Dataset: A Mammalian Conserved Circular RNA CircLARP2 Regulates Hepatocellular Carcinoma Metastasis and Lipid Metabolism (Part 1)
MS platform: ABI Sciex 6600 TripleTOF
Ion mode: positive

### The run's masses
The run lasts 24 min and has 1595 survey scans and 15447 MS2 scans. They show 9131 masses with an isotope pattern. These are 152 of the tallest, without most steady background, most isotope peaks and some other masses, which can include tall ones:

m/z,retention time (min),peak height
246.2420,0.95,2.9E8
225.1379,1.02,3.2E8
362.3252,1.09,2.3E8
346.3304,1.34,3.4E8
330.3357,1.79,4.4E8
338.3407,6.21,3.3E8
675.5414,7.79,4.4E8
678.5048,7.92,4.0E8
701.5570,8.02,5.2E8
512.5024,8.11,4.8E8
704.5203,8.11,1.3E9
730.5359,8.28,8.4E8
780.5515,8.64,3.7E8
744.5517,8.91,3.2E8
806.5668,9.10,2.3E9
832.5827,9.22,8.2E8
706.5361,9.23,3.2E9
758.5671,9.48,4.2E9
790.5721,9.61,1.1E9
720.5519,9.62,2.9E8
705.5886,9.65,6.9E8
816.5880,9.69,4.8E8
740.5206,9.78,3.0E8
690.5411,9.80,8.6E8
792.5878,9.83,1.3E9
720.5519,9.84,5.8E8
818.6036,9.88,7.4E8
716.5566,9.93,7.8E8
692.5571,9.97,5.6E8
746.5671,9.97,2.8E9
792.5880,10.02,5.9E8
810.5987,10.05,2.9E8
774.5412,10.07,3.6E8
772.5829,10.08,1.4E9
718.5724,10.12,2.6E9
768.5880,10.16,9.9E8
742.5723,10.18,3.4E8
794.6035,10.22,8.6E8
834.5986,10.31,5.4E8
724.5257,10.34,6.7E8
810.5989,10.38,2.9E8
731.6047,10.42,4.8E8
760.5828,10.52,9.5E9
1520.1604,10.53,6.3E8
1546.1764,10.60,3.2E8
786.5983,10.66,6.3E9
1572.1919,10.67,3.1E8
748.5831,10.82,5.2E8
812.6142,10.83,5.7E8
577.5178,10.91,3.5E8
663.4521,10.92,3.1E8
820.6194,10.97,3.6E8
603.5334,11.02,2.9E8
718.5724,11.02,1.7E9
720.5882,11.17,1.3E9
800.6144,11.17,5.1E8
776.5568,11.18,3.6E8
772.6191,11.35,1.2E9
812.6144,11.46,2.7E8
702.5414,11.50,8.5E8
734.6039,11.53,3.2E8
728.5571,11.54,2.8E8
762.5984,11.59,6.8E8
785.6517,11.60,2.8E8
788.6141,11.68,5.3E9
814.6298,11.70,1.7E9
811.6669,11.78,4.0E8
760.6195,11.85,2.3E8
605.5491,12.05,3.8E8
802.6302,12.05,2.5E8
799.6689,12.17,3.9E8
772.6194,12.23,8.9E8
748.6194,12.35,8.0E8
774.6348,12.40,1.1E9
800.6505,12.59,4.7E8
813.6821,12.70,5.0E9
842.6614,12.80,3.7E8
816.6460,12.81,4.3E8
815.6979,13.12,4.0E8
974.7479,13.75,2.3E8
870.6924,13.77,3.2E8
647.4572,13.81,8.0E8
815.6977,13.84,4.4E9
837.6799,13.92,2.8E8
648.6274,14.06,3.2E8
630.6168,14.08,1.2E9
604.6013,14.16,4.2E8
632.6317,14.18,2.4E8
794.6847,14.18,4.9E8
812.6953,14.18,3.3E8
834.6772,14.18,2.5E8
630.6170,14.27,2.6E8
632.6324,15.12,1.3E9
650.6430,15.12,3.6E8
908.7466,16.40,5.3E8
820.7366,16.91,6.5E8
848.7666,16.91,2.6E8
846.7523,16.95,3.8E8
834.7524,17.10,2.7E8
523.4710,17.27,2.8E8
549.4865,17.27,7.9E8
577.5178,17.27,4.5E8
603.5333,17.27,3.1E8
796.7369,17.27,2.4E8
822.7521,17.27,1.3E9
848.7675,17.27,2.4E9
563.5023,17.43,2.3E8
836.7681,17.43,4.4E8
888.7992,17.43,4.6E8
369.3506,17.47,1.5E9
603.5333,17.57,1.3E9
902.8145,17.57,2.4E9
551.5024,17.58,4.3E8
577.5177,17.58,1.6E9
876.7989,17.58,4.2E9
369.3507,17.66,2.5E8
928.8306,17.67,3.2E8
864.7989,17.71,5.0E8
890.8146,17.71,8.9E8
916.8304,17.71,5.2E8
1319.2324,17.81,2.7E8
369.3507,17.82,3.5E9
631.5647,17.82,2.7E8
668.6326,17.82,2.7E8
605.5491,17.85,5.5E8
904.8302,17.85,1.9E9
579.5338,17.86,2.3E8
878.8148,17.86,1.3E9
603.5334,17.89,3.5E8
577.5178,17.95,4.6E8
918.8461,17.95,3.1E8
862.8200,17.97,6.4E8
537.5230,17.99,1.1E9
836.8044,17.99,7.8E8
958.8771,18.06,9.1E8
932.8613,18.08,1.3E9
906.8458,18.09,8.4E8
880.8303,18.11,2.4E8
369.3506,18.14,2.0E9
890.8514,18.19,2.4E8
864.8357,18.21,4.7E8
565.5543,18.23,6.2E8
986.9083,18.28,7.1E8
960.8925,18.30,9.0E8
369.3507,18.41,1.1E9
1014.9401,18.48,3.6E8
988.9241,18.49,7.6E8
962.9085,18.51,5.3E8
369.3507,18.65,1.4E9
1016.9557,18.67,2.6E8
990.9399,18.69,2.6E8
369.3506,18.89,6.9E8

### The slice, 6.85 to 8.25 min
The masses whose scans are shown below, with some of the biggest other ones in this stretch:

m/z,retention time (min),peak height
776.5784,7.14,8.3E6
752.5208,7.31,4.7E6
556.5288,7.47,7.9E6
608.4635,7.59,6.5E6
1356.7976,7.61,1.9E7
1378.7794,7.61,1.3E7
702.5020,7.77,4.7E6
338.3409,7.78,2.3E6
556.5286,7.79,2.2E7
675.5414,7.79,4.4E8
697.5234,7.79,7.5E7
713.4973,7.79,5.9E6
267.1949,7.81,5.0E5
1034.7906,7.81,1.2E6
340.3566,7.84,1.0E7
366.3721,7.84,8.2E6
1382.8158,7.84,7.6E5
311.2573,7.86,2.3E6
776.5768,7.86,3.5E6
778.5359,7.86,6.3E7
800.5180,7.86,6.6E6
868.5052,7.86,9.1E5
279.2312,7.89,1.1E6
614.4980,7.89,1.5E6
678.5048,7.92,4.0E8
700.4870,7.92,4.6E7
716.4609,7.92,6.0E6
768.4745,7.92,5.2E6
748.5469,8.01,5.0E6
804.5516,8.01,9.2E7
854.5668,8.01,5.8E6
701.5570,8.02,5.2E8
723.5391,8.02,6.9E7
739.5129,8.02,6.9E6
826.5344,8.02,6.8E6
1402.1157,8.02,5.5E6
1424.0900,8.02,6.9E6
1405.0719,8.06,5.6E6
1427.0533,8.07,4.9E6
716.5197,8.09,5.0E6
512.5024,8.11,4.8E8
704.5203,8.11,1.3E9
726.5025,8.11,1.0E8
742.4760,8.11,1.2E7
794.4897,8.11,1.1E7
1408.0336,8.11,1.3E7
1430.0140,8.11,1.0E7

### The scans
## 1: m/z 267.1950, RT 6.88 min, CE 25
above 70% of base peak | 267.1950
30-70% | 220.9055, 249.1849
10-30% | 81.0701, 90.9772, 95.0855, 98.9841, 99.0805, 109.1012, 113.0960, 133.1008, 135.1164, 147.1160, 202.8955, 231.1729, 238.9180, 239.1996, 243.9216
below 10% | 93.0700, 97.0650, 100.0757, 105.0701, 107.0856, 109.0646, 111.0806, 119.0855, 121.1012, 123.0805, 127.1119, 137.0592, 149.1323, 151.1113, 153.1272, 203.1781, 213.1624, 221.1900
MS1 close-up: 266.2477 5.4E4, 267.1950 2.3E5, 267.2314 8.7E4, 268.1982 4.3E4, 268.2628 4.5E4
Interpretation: Assigned product ions: 249.1849 C16H25O2+, 135.1164 C10H15+, 113.0960 C7H13O+, 109.1012 C8H13+, 95.0855 C7H11+, 81.0701 C6H9+. Composition C16H27O3+; not identified further.

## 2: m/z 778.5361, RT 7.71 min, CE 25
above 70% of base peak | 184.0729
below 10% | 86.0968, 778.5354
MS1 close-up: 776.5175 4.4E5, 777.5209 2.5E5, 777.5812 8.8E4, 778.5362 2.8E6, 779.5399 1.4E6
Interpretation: Ion C44H77NO8P+, likely [M+H]+ of C44H76NO8P; structure open. Likely class: Glycerophospholipids.

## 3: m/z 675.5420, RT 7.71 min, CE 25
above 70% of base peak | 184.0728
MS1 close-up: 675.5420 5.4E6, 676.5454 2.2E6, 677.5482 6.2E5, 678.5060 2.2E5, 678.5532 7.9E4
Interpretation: Ion C37H76N2O6P+, likely [M+H]+ of C37H75N2O6P; structure open.

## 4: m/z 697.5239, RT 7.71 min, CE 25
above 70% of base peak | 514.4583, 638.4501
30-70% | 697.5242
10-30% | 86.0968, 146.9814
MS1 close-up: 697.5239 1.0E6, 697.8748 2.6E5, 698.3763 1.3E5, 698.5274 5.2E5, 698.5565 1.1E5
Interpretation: Appears at about the same time as scan 3, and the two masses fit one molecule, C37H75N2O6P, as [M+H]+ there and [M+Na]+ here. [M+Na]+ of SM 32:1;O2, C37H75N2O6P.

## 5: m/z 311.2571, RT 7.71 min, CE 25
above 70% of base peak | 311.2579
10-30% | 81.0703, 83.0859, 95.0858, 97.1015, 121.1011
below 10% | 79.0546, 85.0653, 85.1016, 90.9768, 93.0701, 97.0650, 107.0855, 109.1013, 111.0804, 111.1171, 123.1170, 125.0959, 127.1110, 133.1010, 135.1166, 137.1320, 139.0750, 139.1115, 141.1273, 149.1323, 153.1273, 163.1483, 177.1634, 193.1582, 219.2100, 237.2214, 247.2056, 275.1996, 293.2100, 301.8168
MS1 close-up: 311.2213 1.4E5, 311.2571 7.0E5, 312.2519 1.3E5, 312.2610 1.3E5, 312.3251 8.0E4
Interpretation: Assigned ions: 121.1011 C9H13+, 83.0859 C6H11+. Composition C19H35O3+; not identified further.

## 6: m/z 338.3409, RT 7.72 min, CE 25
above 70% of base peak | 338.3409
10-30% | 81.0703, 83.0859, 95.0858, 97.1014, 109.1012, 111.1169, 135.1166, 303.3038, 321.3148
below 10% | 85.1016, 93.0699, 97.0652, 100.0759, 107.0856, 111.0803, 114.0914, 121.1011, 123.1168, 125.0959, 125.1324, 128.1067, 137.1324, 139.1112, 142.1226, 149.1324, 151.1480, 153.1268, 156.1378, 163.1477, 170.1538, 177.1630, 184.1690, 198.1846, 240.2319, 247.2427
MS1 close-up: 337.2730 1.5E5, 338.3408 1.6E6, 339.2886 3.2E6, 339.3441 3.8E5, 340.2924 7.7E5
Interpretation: Ion C22H44NO+, likely [M+H]+ of C22H43NO; structure open. Likely class: Fatty Acyls.

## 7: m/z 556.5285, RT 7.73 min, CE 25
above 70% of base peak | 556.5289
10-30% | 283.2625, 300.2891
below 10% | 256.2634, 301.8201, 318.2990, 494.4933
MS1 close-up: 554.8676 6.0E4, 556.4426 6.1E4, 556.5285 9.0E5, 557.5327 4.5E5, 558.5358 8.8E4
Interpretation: Best ion formula, uncertain: C34H70NO4+. Likely class: Fatty Acyls.

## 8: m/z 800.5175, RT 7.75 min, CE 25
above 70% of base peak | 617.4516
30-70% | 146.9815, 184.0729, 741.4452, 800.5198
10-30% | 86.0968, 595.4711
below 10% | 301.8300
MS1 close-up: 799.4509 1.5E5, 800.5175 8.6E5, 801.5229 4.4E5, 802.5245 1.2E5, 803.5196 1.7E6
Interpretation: Elutes with scan 2, and together they fit one molecule, C44H76NO8P, as [M+H]+ there and [M+Na]+ here. The ion is then C44H76NNaO8P+.

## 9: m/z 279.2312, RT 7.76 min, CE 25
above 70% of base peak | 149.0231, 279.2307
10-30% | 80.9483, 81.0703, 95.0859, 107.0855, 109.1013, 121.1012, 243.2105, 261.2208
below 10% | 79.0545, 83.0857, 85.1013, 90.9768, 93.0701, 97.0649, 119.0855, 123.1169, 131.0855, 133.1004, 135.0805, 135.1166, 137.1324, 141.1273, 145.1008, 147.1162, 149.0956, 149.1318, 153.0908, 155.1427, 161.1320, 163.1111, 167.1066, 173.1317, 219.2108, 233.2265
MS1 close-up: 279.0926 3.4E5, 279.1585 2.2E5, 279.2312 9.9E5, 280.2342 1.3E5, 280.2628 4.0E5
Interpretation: Composition C18H31O2+; not identified further. Likely class: Fatty Acyls.

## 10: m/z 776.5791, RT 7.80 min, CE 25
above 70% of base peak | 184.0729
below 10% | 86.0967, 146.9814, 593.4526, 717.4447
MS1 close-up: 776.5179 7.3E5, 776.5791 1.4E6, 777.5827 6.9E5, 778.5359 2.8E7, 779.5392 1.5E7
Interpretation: Probably PC 34:1;O, C42H82NO9P, as [M+H]+.

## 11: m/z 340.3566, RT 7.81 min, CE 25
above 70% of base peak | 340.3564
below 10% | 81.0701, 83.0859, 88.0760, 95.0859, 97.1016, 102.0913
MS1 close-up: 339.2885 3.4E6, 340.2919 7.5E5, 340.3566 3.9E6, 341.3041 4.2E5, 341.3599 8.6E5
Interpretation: Composition C22H46NO+; not identified further.

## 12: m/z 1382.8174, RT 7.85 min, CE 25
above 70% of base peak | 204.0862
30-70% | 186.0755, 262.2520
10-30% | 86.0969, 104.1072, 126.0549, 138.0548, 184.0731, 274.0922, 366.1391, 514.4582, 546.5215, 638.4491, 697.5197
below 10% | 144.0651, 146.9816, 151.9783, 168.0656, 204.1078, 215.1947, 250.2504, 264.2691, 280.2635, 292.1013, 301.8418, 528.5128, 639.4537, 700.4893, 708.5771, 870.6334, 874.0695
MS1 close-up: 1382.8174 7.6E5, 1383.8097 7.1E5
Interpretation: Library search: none. No formula scored well. By mass alone: 168.0656 C8H10NO3+, 138.0548 C7H8NO2+, 126.0549 C6H8NO2+, 104.1072 C5H14NO+, 86.0969 C5H12N+. Commonly read as 104.1072 (choline), though other structures fit.

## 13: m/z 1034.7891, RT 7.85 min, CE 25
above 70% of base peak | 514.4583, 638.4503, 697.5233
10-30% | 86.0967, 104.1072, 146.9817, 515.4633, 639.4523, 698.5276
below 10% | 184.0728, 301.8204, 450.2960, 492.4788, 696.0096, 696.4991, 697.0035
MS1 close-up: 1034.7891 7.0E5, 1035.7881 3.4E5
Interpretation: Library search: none. No formula scored well. By mass alone: 104.1072 C5H14NO+, 86.0967 C5H12N+.

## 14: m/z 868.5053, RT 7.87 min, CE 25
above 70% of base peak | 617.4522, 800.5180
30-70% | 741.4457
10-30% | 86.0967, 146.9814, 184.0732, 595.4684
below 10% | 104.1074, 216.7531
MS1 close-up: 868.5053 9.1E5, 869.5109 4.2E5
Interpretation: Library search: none. No formula scored well. By mass alone: 104.1074 C5H14NO+, 86.0967 C5H12N+.

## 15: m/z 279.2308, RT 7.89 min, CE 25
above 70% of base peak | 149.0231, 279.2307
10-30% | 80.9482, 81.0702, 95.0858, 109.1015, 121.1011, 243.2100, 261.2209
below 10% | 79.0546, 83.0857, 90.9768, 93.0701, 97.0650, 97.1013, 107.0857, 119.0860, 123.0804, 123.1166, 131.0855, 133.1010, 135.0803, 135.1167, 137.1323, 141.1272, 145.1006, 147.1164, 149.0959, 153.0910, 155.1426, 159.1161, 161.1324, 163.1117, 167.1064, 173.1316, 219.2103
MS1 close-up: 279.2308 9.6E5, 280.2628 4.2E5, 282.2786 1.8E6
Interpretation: Fragment formulas: 261.2209 C18H29O+, 121.1011 C9H13+, 95.0858 C7H11+, 81.0702 C6H9+. Composition C18H31O2+; not identified further. Likely class: Fatty Acyls.

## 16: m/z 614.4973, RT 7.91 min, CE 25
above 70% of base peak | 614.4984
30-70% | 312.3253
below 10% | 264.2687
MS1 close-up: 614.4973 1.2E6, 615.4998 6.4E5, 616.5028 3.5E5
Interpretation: Ion C35H68NO7+; neutral C35H67NO7, RDBE 3; structure open.

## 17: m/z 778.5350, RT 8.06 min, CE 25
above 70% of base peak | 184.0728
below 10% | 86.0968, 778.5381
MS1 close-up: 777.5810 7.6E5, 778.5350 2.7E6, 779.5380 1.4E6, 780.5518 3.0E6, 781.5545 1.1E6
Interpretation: Assigned ions: 184.0728 C5H15NO4P+, 86.0968 C5H12N+. Ion C44H77NO8P+, likely [M+H]+ of C44H76NO8P; structure open. Likely class: Glycerophospholipids.

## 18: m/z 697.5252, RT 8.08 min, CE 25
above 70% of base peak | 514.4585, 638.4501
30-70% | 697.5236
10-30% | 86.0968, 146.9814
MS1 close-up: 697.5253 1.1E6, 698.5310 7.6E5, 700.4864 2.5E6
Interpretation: This mass peaks at the same time as that of scan 3, and together they fit one molecule, C37H75N2O6P, as [M+H]+ there and [M+Na]+ here. Peaks explained: 514.4585 C32H61NNaO2+, 146.9814 C2H5NaO4P+, 86.0968 C5H12N+. [M+Na]+ of SM 32:1;O2, C37H75N2O6P.

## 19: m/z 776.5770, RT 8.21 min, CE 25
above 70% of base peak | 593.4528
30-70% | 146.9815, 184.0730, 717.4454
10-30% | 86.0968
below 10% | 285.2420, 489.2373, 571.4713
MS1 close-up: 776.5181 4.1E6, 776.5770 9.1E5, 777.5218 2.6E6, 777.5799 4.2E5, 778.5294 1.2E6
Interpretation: A weak lead: PC 34:1;O, C42H82NO9P, [M+H]+. A better scan would help confirm this. The spectrum may be mixed.

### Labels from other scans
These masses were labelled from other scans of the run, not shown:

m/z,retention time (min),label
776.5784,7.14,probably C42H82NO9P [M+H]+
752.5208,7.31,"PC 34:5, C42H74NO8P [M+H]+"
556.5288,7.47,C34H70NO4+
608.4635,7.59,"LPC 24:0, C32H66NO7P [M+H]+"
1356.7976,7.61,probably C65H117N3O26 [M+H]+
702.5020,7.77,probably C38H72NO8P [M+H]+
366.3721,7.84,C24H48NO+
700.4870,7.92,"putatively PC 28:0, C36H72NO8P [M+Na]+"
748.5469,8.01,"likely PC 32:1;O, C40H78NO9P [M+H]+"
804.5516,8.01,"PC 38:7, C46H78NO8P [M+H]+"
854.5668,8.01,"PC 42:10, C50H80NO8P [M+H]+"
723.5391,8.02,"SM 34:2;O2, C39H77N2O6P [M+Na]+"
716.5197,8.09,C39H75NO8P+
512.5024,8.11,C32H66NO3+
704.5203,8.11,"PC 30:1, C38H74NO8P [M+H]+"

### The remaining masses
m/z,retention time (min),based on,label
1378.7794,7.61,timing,probably [M+Na]+ of the molecule that gives 1356.7976 (C65H117N3O26)
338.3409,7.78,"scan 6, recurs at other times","probably C22H43NO [M+H]+ (perhaps background, or a peak's tail)"
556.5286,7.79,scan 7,tentatively C34H70NO4+
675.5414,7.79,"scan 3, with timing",probably [M+H]+ of the molecule that gives 697.5234 (SM 32:1;O2)
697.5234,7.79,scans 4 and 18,"SM 32:1;O2, C37H75N2O6P [M+Na]+"
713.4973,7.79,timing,probably [M+K]+ of the molecule that gives 697.5234 (SM 32:1;O2)
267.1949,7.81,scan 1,C16H27O3+
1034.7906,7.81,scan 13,unassigned
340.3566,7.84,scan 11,C22H46NO+
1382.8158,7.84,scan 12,unassigned
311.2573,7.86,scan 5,C19H35O3+
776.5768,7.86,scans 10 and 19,"likely PC 34:1;O, C42H82NO9P [M+H]+"
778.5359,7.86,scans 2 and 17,probably C44H76NO8P [M+H]+
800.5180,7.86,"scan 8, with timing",probably [M+Na]+ of the molecule that gives 778.5359 (C44H76NO8P)
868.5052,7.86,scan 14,unassigned
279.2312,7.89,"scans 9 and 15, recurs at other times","C18H31O2+ (perhaps background, or a peak's tail)"
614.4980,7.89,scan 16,C35H68NO7+
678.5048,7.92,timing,probably [M+H]+ of the molecule that gives 700.4870 (putatively PC 28:0)
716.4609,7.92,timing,probably [M+K]+ of the molecule that gives 700.4870 (putatively PC 28:0)
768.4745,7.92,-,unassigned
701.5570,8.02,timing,probably [M+H]+ of the molecule that gives 723.5391 (SM 34:2;O2)
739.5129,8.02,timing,probably [M+K]+ of the molecule that gives 723.5391 (SM 34:2;O2)
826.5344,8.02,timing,probably [M+Na]+ of the molecule that gives 804.5516 (PC 38:7)
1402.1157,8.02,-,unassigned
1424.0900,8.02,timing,probably [2M+Na]+ of the molecule that gives 723.5391 (SM 34:2;O2)
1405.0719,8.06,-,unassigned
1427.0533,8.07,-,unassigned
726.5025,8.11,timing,probably [M+Na]+ of the molecule that gives 704.5203 (PC 30:1)
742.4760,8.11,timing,probably [M+K]+ of the molecule that gives 704.5203 (PC 30:1)
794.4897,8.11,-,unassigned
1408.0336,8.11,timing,probably [2M+H]+ of the molecule that gives 704.5203 (PC 30:1)
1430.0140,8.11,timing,probably [2M+Na]+ of the molecule that gives 704.5203 (PC 30:1)

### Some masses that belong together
- At 7.61 min, 2 masses probably come from one molecule, C65H117N3O26: 1356.7976 [M+H]+ and 1378.7794 [M+Na]+.
- At 7.79 min, 3 masses probably come from one molecule, SM 32:1;O2 (C37H75N2O6P): 697.5234 [M+Na]+, 675.5414 [M+H]+ and 713.4973 [M+K]+.
- At 7.86 min, 2 masses probably come from one molecule, C44H76NO8P: 778.5359 [M+H]+ and 800.5180 [M+Na]+.
- At 7.92 min, 3 masses probably come from one molecule, putatively PC 28:0 (C36H72NO8P): 700.4870 [M+Na]+, 678.5048 [M+H]+ and 716.4609 [M+K]+.
- At 8.01 min, 2 masses probably come from one molecule, PC 38:7 (C46H78NO8P): 804.5516 [M+H]+ and 826.5344 [M+Na]+.
- At 8.02 min, 4 masses probably come from one molecule, SM 34:2;O2 (C39H77N2O6P): 723.5391 [M+Na]+, 701.5570 [M+H]+, 739.5129 [M+K]+ and 1424.0900 [2M+Na]+.
- At 8.11 min, 5 masses probably come from one molecule, PC 30:1 (C38H74NO8P): 704.5203 [M+H]+, 726.5025 [M+Na]+, 742.4760 [M+K]+, 1408.0336 [2M+H]+ and 1430.0140 [2M+Na]+.